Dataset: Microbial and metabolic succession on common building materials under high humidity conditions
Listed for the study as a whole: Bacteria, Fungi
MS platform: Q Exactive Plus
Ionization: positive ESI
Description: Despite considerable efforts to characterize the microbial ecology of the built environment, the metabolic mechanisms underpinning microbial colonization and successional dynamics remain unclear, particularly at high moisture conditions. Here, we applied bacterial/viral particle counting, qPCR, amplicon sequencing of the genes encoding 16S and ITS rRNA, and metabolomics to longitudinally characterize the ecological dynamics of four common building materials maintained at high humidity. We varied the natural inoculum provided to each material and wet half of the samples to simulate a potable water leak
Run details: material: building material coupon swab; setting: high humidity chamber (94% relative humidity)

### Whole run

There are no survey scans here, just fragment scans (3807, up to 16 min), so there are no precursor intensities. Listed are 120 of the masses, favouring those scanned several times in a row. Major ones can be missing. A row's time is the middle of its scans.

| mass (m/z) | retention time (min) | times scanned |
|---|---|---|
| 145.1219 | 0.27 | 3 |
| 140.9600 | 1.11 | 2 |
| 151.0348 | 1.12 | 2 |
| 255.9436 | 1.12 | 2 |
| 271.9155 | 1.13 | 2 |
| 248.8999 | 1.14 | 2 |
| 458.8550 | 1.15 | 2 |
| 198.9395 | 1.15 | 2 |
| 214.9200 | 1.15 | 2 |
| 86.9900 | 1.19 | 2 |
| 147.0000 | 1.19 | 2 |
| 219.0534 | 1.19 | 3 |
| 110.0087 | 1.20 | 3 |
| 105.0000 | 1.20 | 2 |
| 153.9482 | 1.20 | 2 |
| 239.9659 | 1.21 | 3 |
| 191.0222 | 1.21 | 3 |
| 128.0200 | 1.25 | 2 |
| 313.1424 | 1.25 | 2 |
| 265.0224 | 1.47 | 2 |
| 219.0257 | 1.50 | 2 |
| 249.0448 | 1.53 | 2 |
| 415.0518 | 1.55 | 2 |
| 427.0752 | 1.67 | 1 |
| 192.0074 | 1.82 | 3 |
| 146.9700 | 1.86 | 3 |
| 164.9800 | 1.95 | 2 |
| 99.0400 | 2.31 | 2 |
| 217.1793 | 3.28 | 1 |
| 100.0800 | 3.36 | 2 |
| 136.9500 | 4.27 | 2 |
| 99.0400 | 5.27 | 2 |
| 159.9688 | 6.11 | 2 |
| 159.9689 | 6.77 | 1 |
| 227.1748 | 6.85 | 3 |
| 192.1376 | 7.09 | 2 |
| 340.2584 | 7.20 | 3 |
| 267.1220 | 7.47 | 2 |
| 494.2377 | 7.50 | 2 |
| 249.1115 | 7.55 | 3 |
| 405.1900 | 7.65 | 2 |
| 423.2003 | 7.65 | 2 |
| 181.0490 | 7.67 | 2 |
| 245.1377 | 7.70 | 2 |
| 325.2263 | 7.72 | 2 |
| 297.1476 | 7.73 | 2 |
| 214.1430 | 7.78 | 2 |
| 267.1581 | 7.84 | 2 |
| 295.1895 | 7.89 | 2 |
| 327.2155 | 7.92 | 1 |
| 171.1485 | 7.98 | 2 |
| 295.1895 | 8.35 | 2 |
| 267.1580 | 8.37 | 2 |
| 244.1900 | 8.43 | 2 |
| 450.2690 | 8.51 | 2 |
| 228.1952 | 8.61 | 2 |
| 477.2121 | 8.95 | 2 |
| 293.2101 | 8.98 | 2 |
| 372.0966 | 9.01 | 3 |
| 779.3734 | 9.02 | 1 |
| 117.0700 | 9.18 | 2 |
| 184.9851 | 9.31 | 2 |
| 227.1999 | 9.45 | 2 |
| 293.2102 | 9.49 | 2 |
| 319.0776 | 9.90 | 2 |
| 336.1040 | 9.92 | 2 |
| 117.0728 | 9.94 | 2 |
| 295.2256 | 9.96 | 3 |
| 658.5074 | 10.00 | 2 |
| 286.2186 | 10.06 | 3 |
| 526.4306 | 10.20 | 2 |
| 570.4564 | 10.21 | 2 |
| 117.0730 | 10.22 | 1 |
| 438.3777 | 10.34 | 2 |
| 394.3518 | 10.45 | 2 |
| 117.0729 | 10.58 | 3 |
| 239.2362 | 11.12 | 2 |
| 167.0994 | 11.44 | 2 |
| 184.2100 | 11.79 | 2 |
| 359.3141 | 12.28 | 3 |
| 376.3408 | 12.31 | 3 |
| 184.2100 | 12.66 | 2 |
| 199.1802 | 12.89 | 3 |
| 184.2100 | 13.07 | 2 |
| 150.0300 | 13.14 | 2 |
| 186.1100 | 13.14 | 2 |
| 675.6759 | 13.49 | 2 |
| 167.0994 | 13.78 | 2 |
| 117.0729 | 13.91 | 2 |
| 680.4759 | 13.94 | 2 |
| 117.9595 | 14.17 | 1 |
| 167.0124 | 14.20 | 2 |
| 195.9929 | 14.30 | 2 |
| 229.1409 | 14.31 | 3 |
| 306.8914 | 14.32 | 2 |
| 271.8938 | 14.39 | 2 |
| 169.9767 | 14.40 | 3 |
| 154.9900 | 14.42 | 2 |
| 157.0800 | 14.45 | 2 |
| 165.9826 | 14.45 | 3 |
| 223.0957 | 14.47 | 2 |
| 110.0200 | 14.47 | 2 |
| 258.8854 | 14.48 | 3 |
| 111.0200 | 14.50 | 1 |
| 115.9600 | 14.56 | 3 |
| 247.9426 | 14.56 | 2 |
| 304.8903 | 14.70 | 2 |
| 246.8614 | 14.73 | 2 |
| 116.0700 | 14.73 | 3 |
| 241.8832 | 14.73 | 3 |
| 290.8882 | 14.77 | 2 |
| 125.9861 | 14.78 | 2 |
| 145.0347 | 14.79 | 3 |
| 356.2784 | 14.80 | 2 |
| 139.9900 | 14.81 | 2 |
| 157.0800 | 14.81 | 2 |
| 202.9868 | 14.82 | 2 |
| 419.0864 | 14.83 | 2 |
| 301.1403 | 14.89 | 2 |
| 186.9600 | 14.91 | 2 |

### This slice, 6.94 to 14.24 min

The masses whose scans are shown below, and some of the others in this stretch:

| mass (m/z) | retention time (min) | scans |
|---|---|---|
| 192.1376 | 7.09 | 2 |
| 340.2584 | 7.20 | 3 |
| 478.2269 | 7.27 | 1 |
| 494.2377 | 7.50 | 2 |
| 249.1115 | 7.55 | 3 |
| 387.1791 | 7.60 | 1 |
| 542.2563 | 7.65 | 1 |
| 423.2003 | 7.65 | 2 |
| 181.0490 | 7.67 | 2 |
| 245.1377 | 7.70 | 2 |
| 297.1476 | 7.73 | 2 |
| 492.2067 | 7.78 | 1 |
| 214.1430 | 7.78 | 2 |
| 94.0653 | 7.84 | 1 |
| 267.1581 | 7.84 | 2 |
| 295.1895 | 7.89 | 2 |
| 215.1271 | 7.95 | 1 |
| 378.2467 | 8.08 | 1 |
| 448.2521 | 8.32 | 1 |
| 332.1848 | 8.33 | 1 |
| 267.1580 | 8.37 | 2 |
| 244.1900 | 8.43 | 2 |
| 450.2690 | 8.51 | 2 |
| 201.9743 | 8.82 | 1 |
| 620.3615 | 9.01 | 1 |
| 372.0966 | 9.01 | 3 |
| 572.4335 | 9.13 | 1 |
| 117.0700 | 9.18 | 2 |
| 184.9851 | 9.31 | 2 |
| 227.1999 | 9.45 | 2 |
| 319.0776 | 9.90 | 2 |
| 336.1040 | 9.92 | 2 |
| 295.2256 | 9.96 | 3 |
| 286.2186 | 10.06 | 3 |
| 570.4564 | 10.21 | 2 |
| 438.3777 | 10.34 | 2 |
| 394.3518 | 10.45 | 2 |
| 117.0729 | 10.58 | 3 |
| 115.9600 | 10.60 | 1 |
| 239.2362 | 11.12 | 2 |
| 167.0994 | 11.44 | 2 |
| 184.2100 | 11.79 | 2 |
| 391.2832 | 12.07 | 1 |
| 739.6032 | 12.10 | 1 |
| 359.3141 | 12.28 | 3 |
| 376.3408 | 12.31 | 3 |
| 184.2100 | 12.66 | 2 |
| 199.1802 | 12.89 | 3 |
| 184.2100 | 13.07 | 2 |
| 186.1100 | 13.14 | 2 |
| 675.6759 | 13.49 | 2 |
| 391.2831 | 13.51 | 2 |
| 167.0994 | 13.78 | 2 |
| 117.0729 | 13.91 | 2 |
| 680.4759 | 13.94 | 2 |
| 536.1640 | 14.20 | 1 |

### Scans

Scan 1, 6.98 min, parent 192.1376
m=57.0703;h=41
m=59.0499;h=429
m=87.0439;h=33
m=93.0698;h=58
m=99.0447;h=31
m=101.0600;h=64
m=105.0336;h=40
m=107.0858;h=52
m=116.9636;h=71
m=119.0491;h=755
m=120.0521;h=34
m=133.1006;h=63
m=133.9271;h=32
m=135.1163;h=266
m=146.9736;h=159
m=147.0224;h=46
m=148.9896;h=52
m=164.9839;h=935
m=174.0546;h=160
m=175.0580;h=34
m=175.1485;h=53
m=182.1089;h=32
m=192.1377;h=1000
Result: Ion formula C12H18NO+; adduct and structure open. Class: Benzene and substituted derivatives.
Fragment ions:
- 192.1377: precursor
- 135.1163: C10H15+ loss of C2H3NO
- 133.1006: C10H13+ loss of C2H5NO
- 119.0491: C8H7O+ loss of C4H11N
- 107.0858: C8H11+ loss of C4H7NO
- 105.0336: C7H5O+ loss of C5H13N
- 93.0698: C7H9+ loss of C5H9NO
- 59.0499: C3H7O+ loss of C9H11N
- 57.0703: C4H9+ loss of C8H9NO

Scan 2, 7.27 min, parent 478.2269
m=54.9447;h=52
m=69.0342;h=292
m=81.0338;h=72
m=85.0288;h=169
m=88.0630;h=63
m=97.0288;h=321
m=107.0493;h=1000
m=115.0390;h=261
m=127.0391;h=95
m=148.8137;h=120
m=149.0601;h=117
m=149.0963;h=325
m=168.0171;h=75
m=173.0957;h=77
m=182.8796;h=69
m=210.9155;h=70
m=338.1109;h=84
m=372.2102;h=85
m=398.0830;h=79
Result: [M+NH4]+ of C21H32O11; probably CC(CCc1ccc(O)cc1)OC1OC(COC2OCC(O)(CO)C2O)C(O)C(O)C1O or a near isomer.
Fragment ions:
- 173.0957: C12H13O+
- 149.0963: C10H13O+
- 149.0601: C9H9O2+
- 127.0391: C6H7O3+
- 115.0390: C5H7O3+
- 107.0493: C7H7O+
- 97.0288: C5H5O2+
- 85.0288: C4H5O2+
- 81.0338: C5H5O+
- 69.0342: C4H5O+
Structure candidates for C21H32O11 [M+NH4]+, most likely first:
- CC(CCc1ccc(O)cc1)OC1OC(COC2OCC(O)(CO)C2O)C(O)C(O)C1O (0.30)
- CC(CCc1ccc(O)cc1)OC1OC(COC2OC(CO)C(O)C2O)C(O)C(O)C1O (0.03)
- CC(O)CCc1ccc(OC2OC(COC3OCC(O)(CO)C3O)C(O)C(O)C2O)cc1 (in silico) (0.03)
- something else (0.64)

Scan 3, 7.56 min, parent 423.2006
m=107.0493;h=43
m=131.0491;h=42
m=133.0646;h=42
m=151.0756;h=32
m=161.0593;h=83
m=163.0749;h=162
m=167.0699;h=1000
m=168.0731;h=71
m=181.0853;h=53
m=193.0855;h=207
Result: Tentatively 5,5'-Dimethoxysecoisolariciresinol, COc1cc(CC(CO)C(CO)Cc2cc(OC)c(O)c(OC)c2)cc(OC)c1O (C22H30O8, [M+H]+).
Fragment ions:
- 193.0855: C11H13O3+
- 181.0853: C10H13O3+
- 167.0699: C9H11O3+
- 163.0749: C10H11O2+
- 161.0593: C10H9O2+
- 133.0646: C9H9O+
- 131.0491: C9H7O+
- 107.0493: C7H7O+
Structure candidates for C22H30O8 [M+H]+, most likely first:
- 5,5'-Dimethoxysecoisolariciresinol, COc1cc(CC(CO)C(CO)Cc2cc(OC)c(O)c(OC)c2)cc(OC)c1O (0.55)
- COc1cc(CC(O)C(O)CC(O)CCc2cc(OC)c(O)c(OC)c2)ccc1O (0.04)
- something else (0.41)

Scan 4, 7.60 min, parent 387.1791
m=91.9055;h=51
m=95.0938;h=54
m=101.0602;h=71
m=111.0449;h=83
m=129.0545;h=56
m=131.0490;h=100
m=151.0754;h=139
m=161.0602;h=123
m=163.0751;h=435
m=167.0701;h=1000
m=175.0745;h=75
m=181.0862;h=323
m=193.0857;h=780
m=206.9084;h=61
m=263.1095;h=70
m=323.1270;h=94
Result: Appears at about the same time as scan 3, and together they fit one molecule, C22H30O8, as [M+H]+ there and [M+H-2H2O]+ here. The ion is then C22H27O6+.
Fragment ions:
- 323.1270: C20H19O4+
- 193.0857: C11H13O3+ loss of C11H14O3
- 181.0862: C10H13O3+
- 175.0745: C11H11O2+
- 167.0701: C9H11O3+
- 163.0751: C10H11O2+
- 161.0602: C10H9O2+
- 151.0754: C9H11O2+
- 131.0490: C9H7O+
- 129.0545: C6H9O3+
- 111.0449: C6H7O2+
- 101.0602: C5H9O2+
Structure candidates for C22H28O7 [M+H-H2O]+, most likely first:
- COCC=Cc1ccc(OC(CO)Cc2cc(OC)c(O)c(OC)c2)c(OC)c1 (in silico) (0.12)
- COCC=Cc1ccc(OC(COC)C(O)c2ccc(O)c(OC)c2)c(OC)c1 (0.08)
- something else (0.80)

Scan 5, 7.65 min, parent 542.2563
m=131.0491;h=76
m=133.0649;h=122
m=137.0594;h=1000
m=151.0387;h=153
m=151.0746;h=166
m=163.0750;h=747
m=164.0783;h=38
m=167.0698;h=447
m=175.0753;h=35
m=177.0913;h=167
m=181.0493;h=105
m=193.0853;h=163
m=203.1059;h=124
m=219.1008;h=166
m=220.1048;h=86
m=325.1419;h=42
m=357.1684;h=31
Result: Likely formula C26H36O11 ([M+NH4]+, ion C26H40NO11+).
Fragment ions:
- 219.1008: C13H15O3+
- 203.1059: C13H15O2+
- 193.0853: C11H13O3+
- 181.0493: C9H9O4+
- 177.0913: C11H13O2+
- 167.0698: C9H11O3+
- 163.0750: C10H11O2+
- 151.0746: C9H11O2+
- 151.0387: C8H7O3+
- 137.0594: C8H9O2+
- 133.0649: C9H9O+
- 131.0491: C9H7O+

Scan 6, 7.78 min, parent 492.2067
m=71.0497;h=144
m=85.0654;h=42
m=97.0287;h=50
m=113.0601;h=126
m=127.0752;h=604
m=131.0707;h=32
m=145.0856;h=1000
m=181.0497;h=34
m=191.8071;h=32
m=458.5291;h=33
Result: Likely formula C21H30O12 ([M+NH4]+, ion C21H34NO12+).
Fragment ions:
- 145.0856: C7H13O3+
- 127.0752: C7H11O2+
- 113.0601: C6H9O2+
- 97.0287: C5H5O2+
- 85.0654: C5H9O+
- 71.0497: C4H7O+

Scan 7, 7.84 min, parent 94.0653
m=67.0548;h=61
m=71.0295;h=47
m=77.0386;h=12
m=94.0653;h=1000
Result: Ion formula C6H8N+; adduct and structure open.
Fragment ions:
- 94.0653: precursor
- 77.0386: C6H5+ loss of NH3
- 67.0548: C5H7+ loss of HCN

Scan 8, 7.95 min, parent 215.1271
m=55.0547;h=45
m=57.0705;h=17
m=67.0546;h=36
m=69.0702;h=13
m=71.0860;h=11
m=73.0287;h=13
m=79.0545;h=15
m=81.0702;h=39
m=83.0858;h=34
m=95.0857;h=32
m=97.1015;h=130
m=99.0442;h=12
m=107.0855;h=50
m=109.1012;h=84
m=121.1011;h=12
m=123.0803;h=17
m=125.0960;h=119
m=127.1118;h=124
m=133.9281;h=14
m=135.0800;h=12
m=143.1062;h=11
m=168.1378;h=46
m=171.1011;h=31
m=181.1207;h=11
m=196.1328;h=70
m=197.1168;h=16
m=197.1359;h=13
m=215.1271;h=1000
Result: Ion formula C11H19O4+; adduct and structure open.
Fragment ions:
- 215.1271: precursor
- 197.1168: C11H17O3+ loss of H2O
- 171.1011: C9H15O3+ loss of C2H4O
- 143.1062: C8H15O2+ loss of C3H4O2
- 135.0800: C9H11O+
- 127.1118: C8H15O+ loss of C3H4O3
- 125.0960: C8H13O+ loss of C3H6O3
- 123.0803: C8H11O+ loss of C3H8O3
- 121.1011: C9H13+ loss of C2H6O4
- 109.1012: C8H13+ loss of C3H6O4
- 107.0855: C8H11+ loss of C3H8O4
- 99.0442: C5H7O2+ loss of C6H12O2
- 97.1015: C7H13+ loss of C4H6O4
- 95.0857: C7H11+ loss of C4H8O4
- 83.0858: C6H11+ loss of C5H8O4
- 81.0702: C6H9+ loss of C5H10O4
- 79.0545: C6H7+ loss of C5H12O4
- 73.0287: C3H5O2+ loss of C8H14O2
- 71.0860: C5H11+ loss of C6H8O4
- 69.0702: C5H9+ loss of C6H10O4
- 67.0546: C5H7+ loss of C6H12O4
- 57.0705: C4H9+ loss of C7H10O4
- 55.0547: C4H7+ loss of C7H12O4

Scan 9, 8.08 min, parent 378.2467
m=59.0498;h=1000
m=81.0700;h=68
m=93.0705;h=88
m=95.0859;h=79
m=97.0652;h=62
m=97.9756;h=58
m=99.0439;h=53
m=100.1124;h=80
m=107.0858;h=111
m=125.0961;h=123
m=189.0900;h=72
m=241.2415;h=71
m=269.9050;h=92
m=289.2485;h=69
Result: Likely formula C18H32O7 ([M+NH4]+, ion C18H36NO7+). This scan alone may not settle the call.
Fragment ions:
- 189.0900: C12H13O2+
- 125.0961: C8H13O+
- 107.0858: C8H11+
- 99.0439: C5H7O2+
- 97.0652: C6H9O+
- 95.0859: C7H11+
- 93.0705: C7H9+
- 81.0700: C6H9+
- 59.0498: C3H7O+

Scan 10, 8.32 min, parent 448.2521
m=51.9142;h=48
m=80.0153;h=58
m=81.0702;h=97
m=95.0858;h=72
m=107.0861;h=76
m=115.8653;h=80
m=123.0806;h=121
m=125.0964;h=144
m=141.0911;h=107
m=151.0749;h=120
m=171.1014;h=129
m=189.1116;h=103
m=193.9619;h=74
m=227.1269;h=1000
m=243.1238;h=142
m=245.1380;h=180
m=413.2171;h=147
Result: Likely formula C21H34O9 ([M+NH4]+, ion C21H38NO9+).
Fragment ions:
- 413.2171: C21H33O8+ loss of H2O + NH3
- 245.1380: C12H21O5+
- 243.1238: C12H19O5+
- 227.1269: C12H19O4+
- 189.1116: C9H17O4+
- 171.1014: C9H15O3+
- 151.0749: C9H11O2+
- 141.0911: C8H13O2+
- 125.0964: C8H13O+
- 123.0806: C8H11O+
- 107.0861: C8H11+
- 95.0858: C7H11+
- 81.0702: C6H9+

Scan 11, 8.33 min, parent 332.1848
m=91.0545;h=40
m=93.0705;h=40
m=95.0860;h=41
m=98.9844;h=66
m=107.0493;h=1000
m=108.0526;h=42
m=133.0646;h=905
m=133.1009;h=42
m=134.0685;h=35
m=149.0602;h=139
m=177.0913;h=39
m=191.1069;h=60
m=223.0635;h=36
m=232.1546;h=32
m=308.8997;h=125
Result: Likely formula C19H22O4 ([M+NH4]+, ion C19H26NO4+).
Fragment ions:
- 191.1069: C12H15O2+ loss of C7H11NO2
- 149.0602: C9H9O2+ loss of C10H17NO2
- 133.1009: C10H13+ loss of C9H13NO4
- 133.0646: C9H9O+ loss of C10H17NO3
- 107.0493: C7H7O+
- 95.0860: C7H11+
Structure candidates for C19H22O4 [M+NH4]+, most likely first:
- Platyphyllonol, O=C(CCc1ccc(O)cc1)CC(O)CCc1ccc(O)cc1 (0.10)
- O=C(CCc1cccc(O)c1)CC(O)CCc1ccc(O)cc1 (in silico) (0.07)
- something else (0.83)

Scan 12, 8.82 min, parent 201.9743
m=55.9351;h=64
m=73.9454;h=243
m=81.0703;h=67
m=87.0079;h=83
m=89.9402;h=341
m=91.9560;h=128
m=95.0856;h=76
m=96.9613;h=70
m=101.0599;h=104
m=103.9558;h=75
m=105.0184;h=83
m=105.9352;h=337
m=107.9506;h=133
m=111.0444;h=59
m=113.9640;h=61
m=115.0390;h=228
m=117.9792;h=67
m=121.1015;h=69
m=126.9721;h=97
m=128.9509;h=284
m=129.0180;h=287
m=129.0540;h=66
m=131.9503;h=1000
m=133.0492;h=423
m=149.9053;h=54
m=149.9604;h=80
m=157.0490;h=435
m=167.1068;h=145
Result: Formula: undetermined. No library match.

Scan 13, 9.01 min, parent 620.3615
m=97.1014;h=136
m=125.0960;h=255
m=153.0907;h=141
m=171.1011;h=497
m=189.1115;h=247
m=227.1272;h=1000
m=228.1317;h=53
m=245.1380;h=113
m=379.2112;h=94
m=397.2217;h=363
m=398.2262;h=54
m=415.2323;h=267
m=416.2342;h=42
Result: Tentative composition C30H54NO12+.
Fragment ions:
- 415.2323: C21H35O8+
- 397.2217: C21H33O7+
- 245.1380: C12H21O5+
- 227.1272: C12H19O4+
- 189.1115: C9H17O4+
- 171.1011: C9H15O3+
- 153.0907: C9H13O2+
- 125.0960: C8H13O+
- 97.1014: C7H13+

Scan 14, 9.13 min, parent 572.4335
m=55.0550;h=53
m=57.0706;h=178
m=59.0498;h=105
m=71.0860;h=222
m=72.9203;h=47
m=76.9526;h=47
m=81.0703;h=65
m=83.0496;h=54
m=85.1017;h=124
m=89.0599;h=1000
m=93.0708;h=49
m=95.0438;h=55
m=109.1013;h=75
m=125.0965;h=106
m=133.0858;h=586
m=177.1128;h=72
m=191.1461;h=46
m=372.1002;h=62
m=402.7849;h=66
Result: Likely formula C28H58O10 ([M+NH4]+, ion C28H62NO10+). Class: Organooxygen compounds.
Fragment ions:
- 177.1128: C8H17O4+
- 133.0858: C6H13O3+
- 125.0965: C8H13O+
- 109.1013: C8H13+
- 93.0708: C7H9+
- 89.0599: C4H9O2+
- 85.1017: C6H13+
- 83.0496: C5H7O+
- 81.0703: C6H9+
- 71.0860: C5H11+
- 59.0498: C3H7O+
- 57.0706: C4H9+
- 55.0550: C4H7+
Structure candidates for C28H58O10 [M+NH4]+, most likely first:
- CCCCCCCCCCOCCOCCOCCOCCOCCOCCOCCOCCOCCO (0.53)
- CC(C)CCCCCCCOCCOCCOCCOCCOCCOCCOCCOCCOCCO (0.04)
- something else (0.43)

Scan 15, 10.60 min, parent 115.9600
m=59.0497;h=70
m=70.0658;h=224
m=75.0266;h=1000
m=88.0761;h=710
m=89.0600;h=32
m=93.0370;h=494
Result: Formula: undetermined. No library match.

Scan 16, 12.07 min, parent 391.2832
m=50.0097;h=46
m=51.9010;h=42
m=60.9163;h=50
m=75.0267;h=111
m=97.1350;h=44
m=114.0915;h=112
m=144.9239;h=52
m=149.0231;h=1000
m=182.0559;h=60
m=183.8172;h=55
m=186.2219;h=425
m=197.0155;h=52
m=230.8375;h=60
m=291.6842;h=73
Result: Tentative composition C24H39O4+. Class: Benzene and substituted derivatives.
Fragment ions:
- 149.0231: C8H5O3+

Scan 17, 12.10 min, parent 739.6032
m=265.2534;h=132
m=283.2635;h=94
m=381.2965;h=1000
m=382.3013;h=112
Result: Ion formula C42H84NaO8+; adduct and structure open.
Fragment ions:
- 381.2965: C21H42NaO4+
- 283.2635: C18H35O2+
- 265.2534: C18H33O+

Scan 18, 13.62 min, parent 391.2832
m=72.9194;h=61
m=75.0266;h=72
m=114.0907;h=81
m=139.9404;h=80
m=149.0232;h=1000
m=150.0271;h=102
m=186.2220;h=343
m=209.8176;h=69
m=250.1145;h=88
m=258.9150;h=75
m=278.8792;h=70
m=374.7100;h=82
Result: Ion formula C24H39O4+; adduct and structure open.
Fragment ions:
- 149.0232: C8H5O3+
Structure candidates for C24H38O4 [M+H]+, most likely first:
- Di-n-2-propylpentylphthalate, CCCC(CCC)COC(=O)c1ccccc1C(=O)OCC(CCC)CCC (0.04)
- Diisooctyl phthalate, CC(C)CCCCCOC(=O)c1ccccc1C(=O)OCCCCCC(C)C (0.03)
- Dioctyl Phthalate, CCCCCCCCOC(=O)c1ccccc1C(=O)OCCCCCCCC (0.03)
- something else (0.90)

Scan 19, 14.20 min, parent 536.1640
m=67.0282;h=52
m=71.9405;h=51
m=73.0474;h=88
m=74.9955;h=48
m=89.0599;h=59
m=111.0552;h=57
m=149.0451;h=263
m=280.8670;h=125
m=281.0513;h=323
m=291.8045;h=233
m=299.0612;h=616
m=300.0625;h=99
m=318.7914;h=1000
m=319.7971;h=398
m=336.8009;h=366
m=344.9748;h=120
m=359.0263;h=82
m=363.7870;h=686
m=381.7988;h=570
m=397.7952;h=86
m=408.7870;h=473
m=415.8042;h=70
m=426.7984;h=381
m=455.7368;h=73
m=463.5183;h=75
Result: By mass alone: 111.0552 C5H7N2O+, 89.0599 C4H9O2+, 67.0282 C3H3N2+. Formula: undetermined. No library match.

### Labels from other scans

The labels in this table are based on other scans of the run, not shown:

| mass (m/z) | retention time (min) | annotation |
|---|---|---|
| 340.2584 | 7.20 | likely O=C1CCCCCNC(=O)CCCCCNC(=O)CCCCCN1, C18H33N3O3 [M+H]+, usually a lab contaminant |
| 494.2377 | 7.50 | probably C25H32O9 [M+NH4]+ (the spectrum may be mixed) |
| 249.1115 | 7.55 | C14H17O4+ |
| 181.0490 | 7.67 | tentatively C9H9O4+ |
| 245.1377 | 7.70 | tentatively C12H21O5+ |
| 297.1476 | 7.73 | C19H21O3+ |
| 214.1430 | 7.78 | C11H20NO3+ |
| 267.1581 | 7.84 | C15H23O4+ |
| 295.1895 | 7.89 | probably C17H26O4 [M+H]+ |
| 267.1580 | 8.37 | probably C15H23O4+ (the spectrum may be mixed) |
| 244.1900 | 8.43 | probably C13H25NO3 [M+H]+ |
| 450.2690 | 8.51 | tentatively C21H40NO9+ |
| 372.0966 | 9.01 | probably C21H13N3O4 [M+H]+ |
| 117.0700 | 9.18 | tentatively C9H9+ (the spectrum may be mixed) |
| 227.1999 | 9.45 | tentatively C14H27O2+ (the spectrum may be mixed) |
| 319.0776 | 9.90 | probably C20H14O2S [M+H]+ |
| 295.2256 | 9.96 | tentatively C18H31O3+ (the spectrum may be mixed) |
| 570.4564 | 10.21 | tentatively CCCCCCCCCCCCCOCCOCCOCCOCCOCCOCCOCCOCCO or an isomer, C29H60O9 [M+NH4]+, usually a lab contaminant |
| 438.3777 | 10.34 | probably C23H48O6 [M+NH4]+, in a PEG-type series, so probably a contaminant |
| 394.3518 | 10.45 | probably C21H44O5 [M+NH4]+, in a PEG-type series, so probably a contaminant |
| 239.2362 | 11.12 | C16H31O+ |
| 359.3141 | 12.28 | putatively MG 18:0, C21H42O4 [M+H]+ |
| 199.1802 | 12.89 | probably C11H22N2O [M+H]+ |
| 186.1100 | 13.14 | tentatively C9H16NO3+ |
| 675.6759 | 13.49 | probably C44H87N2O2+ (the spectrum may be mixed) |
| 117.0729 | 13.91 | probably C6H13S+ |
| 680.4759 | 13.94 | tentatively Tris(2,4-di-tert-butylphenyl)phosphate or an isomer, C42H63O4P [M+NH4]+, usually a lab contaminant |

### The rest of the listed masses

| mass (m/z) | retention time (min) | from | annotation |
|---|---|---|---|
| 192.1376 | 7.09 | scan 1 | C12H18NO+ |
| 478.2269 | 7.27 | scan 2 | likely CC(CCc1ccc(O)cc1)OC1OC(COC2OCC(O)(CO)C2O)C(O)C(O)C1O or an isomer, C21H32O11 [M+NH4]+ |
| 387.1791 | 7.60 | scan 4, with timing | probably [M+H-2H2O]+ of the molecule that gives 423.2003 (tentatively 5,5'-Dimethoxysecoisolariciresinol) |
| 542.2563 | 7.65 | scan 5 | probably C26H36O11 [M+NH4]+ |
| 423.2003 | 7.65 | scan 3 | tentatively 5,5'-Dimethoxysecoisolariciresinol, C22H30O8 [M+H]+ |
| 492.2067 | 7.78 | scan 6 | probably C21H30O12 [M+NH4]+ |
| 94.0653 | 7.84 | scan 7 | C6H8N+ |
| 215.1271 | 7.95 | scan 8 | C11H19O4+ |
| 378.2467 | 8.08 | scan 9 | probably C18H32O7 [M+NH4]+ |
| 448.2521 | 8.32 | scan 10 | probably C21H34O9 [M+NH4]+ |
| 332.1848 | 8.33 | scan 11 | probably C19H22O4 [M+NH4]+ |
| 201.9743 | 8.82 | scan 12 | no label |
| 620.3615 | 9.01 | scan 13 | tentatively C30H54NO12+ |
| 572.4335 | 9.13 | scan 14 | probably C28H58O10 [M+NH4]+ |
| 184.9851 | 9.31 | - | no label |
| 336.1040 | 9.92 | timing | probably [M+NH4]+ of the molecule that gives 319.0776 (C20H14O2S) |
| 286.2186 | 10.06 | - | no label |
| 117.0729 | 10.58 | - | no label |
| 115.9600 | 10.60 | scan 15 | no label |
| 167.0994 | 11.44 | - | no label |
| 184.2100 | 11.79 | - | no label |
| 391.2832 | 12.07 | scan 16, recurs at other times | tentatively C24H39O4+ (perhaps background, or a peak's tail) |
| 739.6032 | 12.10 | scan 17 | C42H84NaO8+ |
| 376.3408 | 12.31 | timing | probably [M+NH4]+ of the molecule that gives 359.3141 (putatively MG 18:0) |
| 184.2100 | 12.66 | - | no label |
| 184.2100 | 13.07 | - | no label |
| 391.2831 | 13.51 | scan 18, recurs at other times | C24H39O4+ (perhaps background, or a peak's tail) |
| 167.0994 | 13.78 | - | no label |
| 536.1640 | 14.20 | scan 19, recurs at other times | no label (perhaps background, or a peak's tail) |

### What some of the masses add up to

- At 7.65 min, 2 masses probably come from one molecule, tentatively 5,5'-Dimethoxysecoisolariciresinol (C22H30O8): 423.2003 [M+H]+ and 387.1791 [M+H-2H2O]+.
- At 9.90 min, 2 masses probably come from one molecule, C20H14O2S: 319.0776 [M+H]+ and 336.1040 [M+NH4]+.
- At 12.28 min, 2 masses probably come from one molecule, putatively MG 18:0 (C21H42O4): 359.3141 [M+H]+ and 376.3408 [M+NH4]+.